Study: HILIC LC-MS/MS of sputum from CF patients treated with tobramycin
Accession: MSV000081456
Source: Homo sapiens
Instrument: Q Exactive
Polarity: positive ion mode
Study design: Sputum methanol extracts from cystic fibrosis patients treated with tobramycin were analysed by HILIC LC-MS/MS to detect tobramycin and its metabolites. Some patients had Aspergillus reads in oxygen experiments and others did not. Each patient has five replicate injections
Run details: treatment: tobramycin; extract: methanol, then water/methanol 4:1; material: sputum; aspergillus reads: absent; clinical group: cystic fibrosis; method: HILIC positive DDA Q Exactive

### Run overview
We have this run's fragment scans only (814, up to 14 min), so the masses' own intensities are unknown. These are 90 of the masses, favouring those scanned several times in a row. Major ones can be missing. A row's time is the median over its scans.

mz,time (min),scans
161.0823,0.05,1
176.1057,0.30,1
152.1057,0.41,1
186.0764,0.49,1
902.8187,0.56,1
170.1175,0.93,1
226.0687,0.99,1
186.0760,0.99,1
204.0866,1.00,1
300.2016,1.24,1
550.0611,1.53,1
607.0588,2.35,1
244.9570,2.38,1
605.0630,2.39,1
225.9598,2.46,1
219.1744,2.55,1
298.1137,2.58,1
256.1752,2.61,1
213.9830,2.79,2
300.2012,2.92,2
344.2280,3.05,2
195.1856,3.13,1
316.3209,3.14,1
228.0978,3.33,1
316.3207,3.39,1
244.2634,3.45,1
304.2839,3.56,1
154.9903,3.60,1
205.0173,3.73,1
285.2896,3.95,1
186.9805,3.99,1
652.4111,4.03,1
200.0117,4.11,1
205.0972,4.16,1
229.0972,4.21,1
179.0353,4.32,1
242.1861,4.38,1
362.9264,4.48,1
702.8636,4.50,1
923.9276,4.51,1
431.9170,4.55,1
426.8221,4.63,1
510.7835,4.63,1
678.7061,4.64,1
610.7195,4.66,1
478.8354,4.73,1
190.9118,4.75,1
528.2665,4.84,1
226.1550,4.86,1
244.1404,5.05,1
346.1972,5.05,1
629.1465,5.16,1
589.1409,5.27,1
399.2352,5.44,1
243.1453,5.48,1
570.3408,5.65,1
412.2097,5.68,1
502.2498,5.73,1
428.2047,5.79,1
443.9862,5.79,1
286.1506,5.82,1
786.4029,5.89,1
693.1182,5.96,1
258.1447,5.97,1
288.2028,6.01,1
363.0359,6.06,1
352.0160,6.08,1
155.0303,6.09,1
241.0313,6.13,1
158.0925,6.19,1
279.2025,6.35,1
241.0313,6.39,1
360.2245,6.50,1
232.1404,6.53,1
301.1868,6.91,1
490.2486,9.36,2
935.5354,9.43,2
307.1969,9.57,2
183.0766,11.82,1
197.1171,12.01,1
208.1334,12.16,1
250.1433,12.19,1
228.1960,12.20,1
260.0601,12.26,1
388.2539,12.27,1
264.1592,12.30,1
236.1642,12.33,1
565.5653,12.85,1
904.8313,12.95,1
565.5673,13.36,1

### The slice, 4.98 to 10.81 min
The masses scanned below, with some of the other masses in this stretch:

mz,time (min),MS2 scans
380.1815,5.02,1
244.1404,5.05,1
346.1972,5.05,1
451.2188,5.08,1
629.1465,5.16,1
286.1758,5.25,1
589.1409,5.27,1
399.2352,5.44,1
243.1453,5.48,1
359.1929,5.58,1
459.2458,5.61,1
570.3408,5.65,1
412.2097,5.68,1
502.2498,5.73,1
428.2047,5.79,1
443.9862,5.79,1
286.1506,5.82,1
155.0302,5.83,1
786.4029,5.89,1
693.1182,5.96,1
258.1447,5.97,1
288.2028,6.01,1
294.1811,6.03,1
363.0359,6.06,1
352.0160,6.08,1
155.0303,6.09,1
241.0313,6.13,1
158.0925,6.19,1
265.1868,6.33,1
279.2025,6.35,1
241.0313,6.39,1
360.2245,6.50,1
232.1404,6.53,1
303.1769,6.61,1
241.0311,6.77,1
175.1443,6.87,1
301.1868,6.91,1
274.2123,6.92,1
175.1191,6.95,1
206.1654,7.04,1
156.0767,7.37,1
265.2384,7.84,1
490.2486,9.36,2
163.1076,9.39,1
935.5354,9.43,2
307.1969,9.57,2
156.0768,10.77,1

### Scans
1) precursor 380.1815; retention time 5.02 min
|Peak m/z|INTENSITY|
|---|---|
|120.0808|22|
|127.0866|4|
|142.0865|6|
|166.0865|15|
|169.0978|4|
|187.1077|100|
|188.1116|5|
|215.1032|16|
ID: [M+H]+ of C18H25N3O6; probably Asp-Val-Phe, CC(C)C(NC(=O)C(N)CC(=O)O)C(=O)NC(Cc1ccccc1)C(=O)O or a near isomer.
Assigned peaks:
  120.0808 C8H10N+
  127.0866 C6H11N2O+
  142.0865 C7H12NO2+
  166.0865 C9H12NO2+
  169.0978 C8H13N2O2+
  187.1077 C8H15N2O3+
  215.1032 C9H15N2O4+

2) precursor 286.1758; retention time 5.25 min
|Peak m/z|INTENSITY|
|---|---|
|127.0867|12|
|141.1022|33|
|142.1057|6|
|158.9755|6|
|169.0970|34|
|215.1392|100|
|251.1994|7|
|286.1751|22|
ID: [M+H]+ of C13H23N3O4; a weak lead is Ala-Pro-Val, CC(N)C(=O)N1CCCC1C(=O)NC(C(=O)O)C(C)C or something close to it.
Assigned peaks:
  127.0867 C6H11N2O+
  141.1022 C7H13N2O+
  169.0970 C8H13N2O2+
  215.1392 C10H19N2O3+
  286.1751 C13H24N3O4+ (precursor)

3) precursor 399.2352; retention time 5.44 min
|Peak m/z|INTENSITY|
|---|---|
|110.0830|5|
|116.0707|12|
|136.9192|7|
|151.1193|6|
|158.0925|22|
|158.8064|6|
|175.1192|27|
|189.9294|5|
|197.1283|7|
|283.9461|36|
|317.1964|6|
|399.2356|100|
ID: Ion formula probably C17H31N6O5+.
Assigned peaks:
  116.0707 C5H10NO2+
  151.1193 C4H15N4O2+
  158.0925 C6H12N3O2+
  175.1192 C6H15N4O2+
  197.1283 C10H17N2O2+
  399.2356 C17H31N6O5+ (precursor)

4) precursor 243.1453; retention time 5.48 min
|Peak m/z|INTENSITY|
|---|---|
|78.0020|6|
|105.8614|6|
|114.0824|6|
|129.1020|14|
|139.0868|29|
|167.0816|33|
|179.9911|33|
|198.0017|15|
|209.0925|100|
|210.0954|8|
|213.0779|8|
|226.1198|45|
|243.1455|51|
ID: Neutral losses: NH3 to 226.1198. Low-mass fragments fit 167.0816 C8H11N2O2+, 139.0868 C7H11N2O+.

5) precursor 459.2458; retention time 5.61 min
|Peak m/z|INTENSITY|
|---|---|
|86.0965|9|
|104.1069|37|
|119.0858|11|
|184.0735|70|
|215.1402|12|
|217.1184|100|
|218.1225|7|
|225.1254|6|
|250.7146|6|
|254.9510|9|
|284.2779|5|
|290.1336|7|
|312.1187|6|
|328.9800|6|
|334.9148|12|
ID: Ion formula probably C18H40N2O9P+. Another ion of the same compound would help confirm this.
Assigned peaks:
  86.0965 C5H12N+
  104.1069 C5H14NO+
  119.0858 C9H11+
  184.0735 C5H15NO4P+
  217.1184 C9H17N2O4+
  225.1254 C9H22O4P+

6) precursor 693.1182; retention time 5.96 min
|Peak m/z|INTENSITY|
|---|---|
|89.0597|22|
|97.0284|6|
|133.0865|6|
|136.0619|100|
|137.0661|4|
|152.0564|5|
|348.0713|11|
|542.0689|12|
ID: Ion C20H27N10O14P2+, likely [M+H]+ of C20H26N10O14P2; structure open.
Assigned peaks:
  89.0597 C4H9O2+
  97.0284 C5H5O2+
  133.0865 C6H13O3+
  136.0619 C5H6N5+
Ranked candidates for C20H26N10O14P2 [M+H]+:
  Nc1nc2c(ncn2C2OC(COP(=O)(O)O)C(OP(=O)(O)OCC3OC(n4cnc5c(N)ncnc54)C(O)C3O)C2O)c(=O)[nH]1 0.08
  Nc1nc2c(ncn2C2OC(COP(=O)(O)OC3C(CO)OC(n4cnc5c(N)ncnc54)C3O)C(OP(=O)(O)O)C2O)c(=O)[nH]1 0.04
  Nc1nc2c(ncn2C2OC(COP(=O)(O)OC3C(COP(=O)(O)O)OC(n4cnc5c(N)ncnc54)C3O)C(O)C2O)c(=O)[nH]1 0.04
  none of these 0.84

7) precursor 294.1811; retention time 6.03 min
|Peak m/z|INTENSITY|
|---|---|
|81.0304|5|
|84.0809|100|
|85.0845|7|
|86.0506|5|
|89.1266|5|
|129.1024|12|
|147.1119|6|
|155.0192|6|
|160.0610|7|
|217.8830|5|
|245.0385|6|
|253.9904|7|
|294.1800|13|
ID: [M+H]+ of C15H23N3O3; a weak lead is Lysylphenylalanine, NCCCCC(N)C(=O)NC(Cc1ccccc1)C(=O)O or something close to it. A better scan would help confirm this.
Assigned peaks:
  84.0809 C5H10N+
  129.1024 C6H13N2O+
  147.1119 C6H15N2O2+
  294.1800 C15H24N3O3+ (precursor)

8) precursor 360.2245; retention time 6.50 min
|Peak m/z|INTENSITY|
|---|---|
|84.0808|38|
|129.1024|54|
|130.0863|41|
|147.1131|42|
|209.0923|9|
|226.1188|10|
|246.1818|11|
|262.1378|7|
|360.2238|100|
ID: [M+H]+ of C15H29N5O5; a weak lead is Asn-Val-Lys, CC(C)C(NC(=O)C(N)CC(N)=O)C(=O)NC(CCCCN)C(=O)O or something close to it.
Assigned peaks:
  84.0808 C5H10N+
  129.1024 C6H13N2O+
  130.0863 C6H12NO2+
  147.1131 C6H15N2O2+
  226.1188 C10H16N3O3+
  246.1818 C11H24N3O3+
  360.2238 C15H30N5O5+ (precursor)
Ranked candidates for C15H29N5O5 [M+H]+:
  Asn-Val-Lys, CC(C)C(NC(=O)C(N)CC(N)=O)C(=O)NC(CCCCN)C(=O)O 0.41
  valylasparagyllysine, CC(C)C(N)C(=O)NC(CC(N)=O)C(=O)NC(CCCCN)C(=O)O 0.03
  none of these 0.56

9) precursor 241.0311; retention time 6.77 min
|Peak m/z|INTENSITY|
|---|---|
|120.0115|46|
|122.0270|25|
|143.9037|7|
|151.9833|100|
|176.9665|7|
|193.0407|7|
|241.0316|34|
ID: [M+H]+ of C6H12N2O4S2, probably Cystine, NC(CSSCC(N)C(=O)O)C(=O)O.
Assigned peaks:
  120.0115 C3H6NO2S+
  122.0270 C3H8NO2S+
  151.9833 C3H6NO2S2+
  241.0316 C6H13N2O4S2+ (precursor)
Ranked candidates for C6H12N2O4S2 [M+H]+:
  Cystine, NC(CSSCC(N)C(=O)O)C(=O)O 0.87
  none of these 0.13

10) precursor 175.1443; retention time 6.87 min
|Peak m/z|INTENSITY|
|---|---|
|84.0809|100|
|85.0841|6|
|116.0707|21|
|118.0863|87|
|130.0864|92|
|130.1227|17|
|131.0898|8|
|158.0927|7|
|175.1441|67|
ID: Ion formula C8H19N2O2+; adduct and structure open.
Assigned peaks:
  84.0809 C5H10N+
  116.0707 C5H10NO2+
  118.0863 C5H12NO2+
  130.0864 C6H12NO2+
  130.1227 C7H16NO+
  175.1441 C8H19N2O2+ (precursor)

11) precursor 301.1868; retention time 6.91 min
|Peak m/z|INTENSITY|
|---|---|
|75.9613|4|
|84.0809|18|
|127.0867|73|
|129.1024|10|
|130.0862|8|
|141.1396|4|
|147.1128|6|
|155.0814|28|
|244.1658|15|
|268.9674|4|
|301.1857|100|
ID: [M+H]+ of C13H24N4O4; a weak lead is glycylprolyllysine, NCCCCC(NC(=O)C1CCCN1C(=O)CN)C(=O)O or something close to it.
Assigned peaks:
  84.0809 C5H10N+
  127.0867 C6H11N2O+
  129.1024 C6H13N2O+
  130.0862 C6H12NO2+
  141.1396 C8H17N2+
  147.1128 C6H15N2O2+
  155.0814 C7H11N2O2+
  244.1658 C11H22N3O3+
  301.1857 C13H25N4O4+ (precursor)

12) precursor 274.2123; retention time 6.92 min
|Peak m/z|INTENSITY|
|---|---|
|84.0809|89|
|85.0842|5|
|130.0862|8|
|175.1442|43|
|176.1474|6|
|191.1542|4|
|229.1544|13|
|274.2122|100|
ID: Ion C13H28N3O3+, likely [M+H]+ of C13H27N3O3; structure open. Class: Carboxylic acids and derivatives.
Assigned peaks:
  84.0809 C5H10N+
  130.0862 C6H12NO2+
  175.1442 C8H19N2O2+
  191.1542 C12H19N2+
  229.1544 C11H21N2O3+
  274.2122 C13H28N3O3+ (precursor)
Ranked candidates for C13H27N3O3 [M+H]+:
  CC(C)C(NC(=O)C(N)CCCCN(C)C)C(=O)O (in silico) 0.20
  none of these 0.80

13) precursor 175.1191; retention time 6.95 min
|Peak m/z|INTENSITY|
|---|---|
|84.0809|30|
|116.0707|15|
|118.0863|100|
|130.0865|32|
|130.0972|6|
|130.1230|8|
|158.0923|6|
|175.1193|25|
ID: Ion formula C6H15N4O2+; adduct and structure open. Class: Carboxylic acids and derivatives. May be an in-source fragment.
Assigned peaks:
  84.0809 C5H10N+
  116.0707 C5H10NO2+
  118.0863 C5H12NO2+
  130.0972 C5H12N3O+
  158.0923 C6H12N3O2+
  175.1193 C6H15N4O2+ (precursor)

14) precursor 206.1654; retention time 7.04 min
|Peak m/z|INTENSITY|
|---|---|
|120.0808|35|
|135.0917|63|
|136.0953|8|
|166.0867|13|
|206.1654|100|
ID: Ion formula C12H20N3+; adduct and structure open.
Assigned peaks:
  120.0808 C8H10N+
  135.0917 C8H11N2+
  206.1654 C12H20N3+ (precursor)

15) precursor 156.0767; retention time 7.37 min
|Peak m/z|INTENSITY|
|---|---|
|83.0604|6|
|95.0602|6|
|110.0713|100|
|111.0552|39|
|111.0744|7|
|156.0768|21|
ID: Tentative: histidine (C6H9N3O2, [M+H]+), NC(Cc1cnc[nH]1)C(=O)O, or a close isomer.
Assigned peaks:
  83.0604 C4H7N2+
  95.0602 C5H7N2+
  110.0713 C5H8N3+
  156.0768 C6H10N3O2+ (precursor)

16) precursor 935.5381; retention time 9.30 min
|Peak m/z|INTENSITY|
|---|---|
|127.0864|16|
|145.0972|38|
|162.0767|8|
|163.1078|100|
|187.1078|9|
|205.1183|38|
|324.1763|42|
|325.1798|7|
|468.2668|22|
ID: Low-mass fragments fit 163.1078 C6H15N2O3+, 145.0972 C6H13N2O2+, 127.0864 C6H11N2O+.

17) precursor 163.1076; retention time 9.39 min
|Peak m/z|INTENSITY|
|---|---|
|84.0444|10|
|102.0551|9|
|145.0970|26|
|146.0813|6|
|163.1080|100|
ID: Ion C6H15N2O3+, likely [M+H]+ of C6H14N2O3; structure open.
Assigned peaks:
  84.0444 C4H6NO+
  102.0551 C4H8NO2+
  145.0970 C6H13N2O2+
  146.0813 C6H12NO3+
  163.1080 C6H15N2O3+ (precursor)
Ranked candidates for C6H14N2O3 [M+H]+:
  NCCOC(=O)CC(O)CN (in silico) 0.16
  4-(2-aminoethylamino)-3-hydroxybutanoic acid, NCCNCC(O)CC(=O)O 0.05
  none of these 0.79

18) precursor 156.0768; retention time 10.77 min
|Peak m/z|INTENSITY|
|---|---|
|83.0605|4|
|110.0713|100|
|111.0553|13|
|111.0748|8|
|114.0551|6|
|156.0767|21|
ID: Tentatively histidine, NC(Cc1c[nH]cn1)C(=O)O (C6H9N3O2, [M+H]+).
Assigned peaks:
  83.0605 C4H7N2+
  110.0713 C5H8N3+
  111.0553 C5H7N2O+
  114.0551 C5H8NO2+
  156.0767 C6H10N3O2+ (precursor)
Ranked candidates for C6H9N3O2 [M+H]+:
  histidine, NC(Cc1c[nH]cn1)C(=O)O 0.56
  none of these 0.44

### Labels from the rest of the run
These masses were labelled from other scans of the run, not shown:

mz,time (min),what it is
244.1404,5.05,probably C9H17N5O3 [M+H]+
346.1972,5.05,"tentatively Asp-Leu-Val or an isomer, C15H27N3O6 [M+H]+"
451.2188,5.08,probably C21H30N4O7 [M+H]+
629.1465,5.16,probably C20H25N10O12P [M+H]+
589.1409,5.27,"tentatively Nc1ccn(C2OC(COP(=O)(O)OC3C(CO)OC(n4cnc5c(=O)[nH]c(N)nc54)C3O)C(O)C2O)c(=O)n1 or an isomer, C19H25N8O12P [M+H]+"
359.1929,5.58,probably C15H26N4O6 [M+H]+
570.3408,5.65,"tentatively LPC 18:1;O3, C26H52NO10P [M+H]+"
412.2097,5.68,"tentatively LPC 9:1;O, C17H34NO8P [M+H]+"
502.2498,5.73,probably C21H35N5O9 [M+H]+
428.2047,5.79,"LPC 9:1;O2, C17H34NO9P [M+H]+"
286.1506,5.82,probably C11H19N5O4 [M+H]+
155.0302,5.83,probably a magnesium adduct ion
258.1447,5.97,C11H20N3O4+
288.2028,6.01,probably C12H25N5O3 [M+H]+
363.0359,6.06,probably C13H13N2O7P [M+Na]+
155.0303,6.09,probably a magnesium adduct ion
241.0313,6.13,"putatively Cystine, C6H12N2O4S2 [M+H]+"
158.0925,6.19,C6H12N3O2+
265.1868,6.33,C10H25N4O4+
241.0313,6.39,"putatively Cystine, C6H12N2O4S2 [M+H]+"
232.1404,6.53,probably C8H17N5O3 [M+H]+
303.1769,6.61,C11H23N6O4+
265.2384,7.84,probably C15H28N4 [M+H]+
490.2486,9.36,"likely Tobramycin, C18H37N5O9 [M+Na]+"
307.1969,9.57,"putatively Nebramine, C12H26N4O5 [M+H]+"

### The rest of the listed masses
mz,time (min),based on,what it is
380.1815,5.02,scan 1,"likely Asp-Val-Phe or an isomer, C18H25N3O6 [M+H]+"
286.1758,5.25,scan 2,"tentatively Ala-Pro-Val or an isomer, C13H23N3O4 [M+H]+"
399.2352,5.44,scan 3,tentatively C17H31N6O5+
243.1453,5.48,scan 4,unknown
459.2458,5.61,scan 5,tentatively C18H40N2O9P+
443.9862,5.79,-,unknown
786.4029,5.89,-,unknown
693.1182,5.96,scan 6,probably C20H26N10O14P2 [M+H]+
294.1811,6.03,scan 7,"tentatively Lysylphenylalanine or an isomer, C15H23N3O3 [M+H]+"
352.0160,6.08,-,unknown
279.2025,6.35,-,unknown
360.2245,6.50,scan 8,"tentatively Asn-Val-Lys or an isomer, C15H29N5O5 [M+H]+"
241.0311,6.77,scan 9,"likely Cystine, C6H12N2O4S2 [M+H]+"
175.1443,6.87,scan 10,C8H19N2O2+
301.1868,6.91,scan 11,"tentatively glycylprolyllysine or an isomer, C13H24N4O4 [M+H]+"
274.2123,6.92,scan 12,probably C13H27N3O3 [M+H]+
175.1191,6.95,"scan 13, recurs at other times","C6H15N4O2+ (perhaps background, or a peak's tail)"
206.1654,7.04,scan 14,C12H20N3+
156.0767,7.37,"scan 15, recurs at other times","tentatively histidine or an isomer, C6H9N3O2 [M+H]+ (perhaps background, or a peak's tail)"
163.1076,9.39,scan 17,probably C6H14N2O3 [M+H]+
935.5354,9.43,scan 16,unknown
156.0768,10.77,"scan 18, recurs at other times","tentatively histidine, C6H9N3O2 [M+H]+ (perhaps background, or a peak's tail)"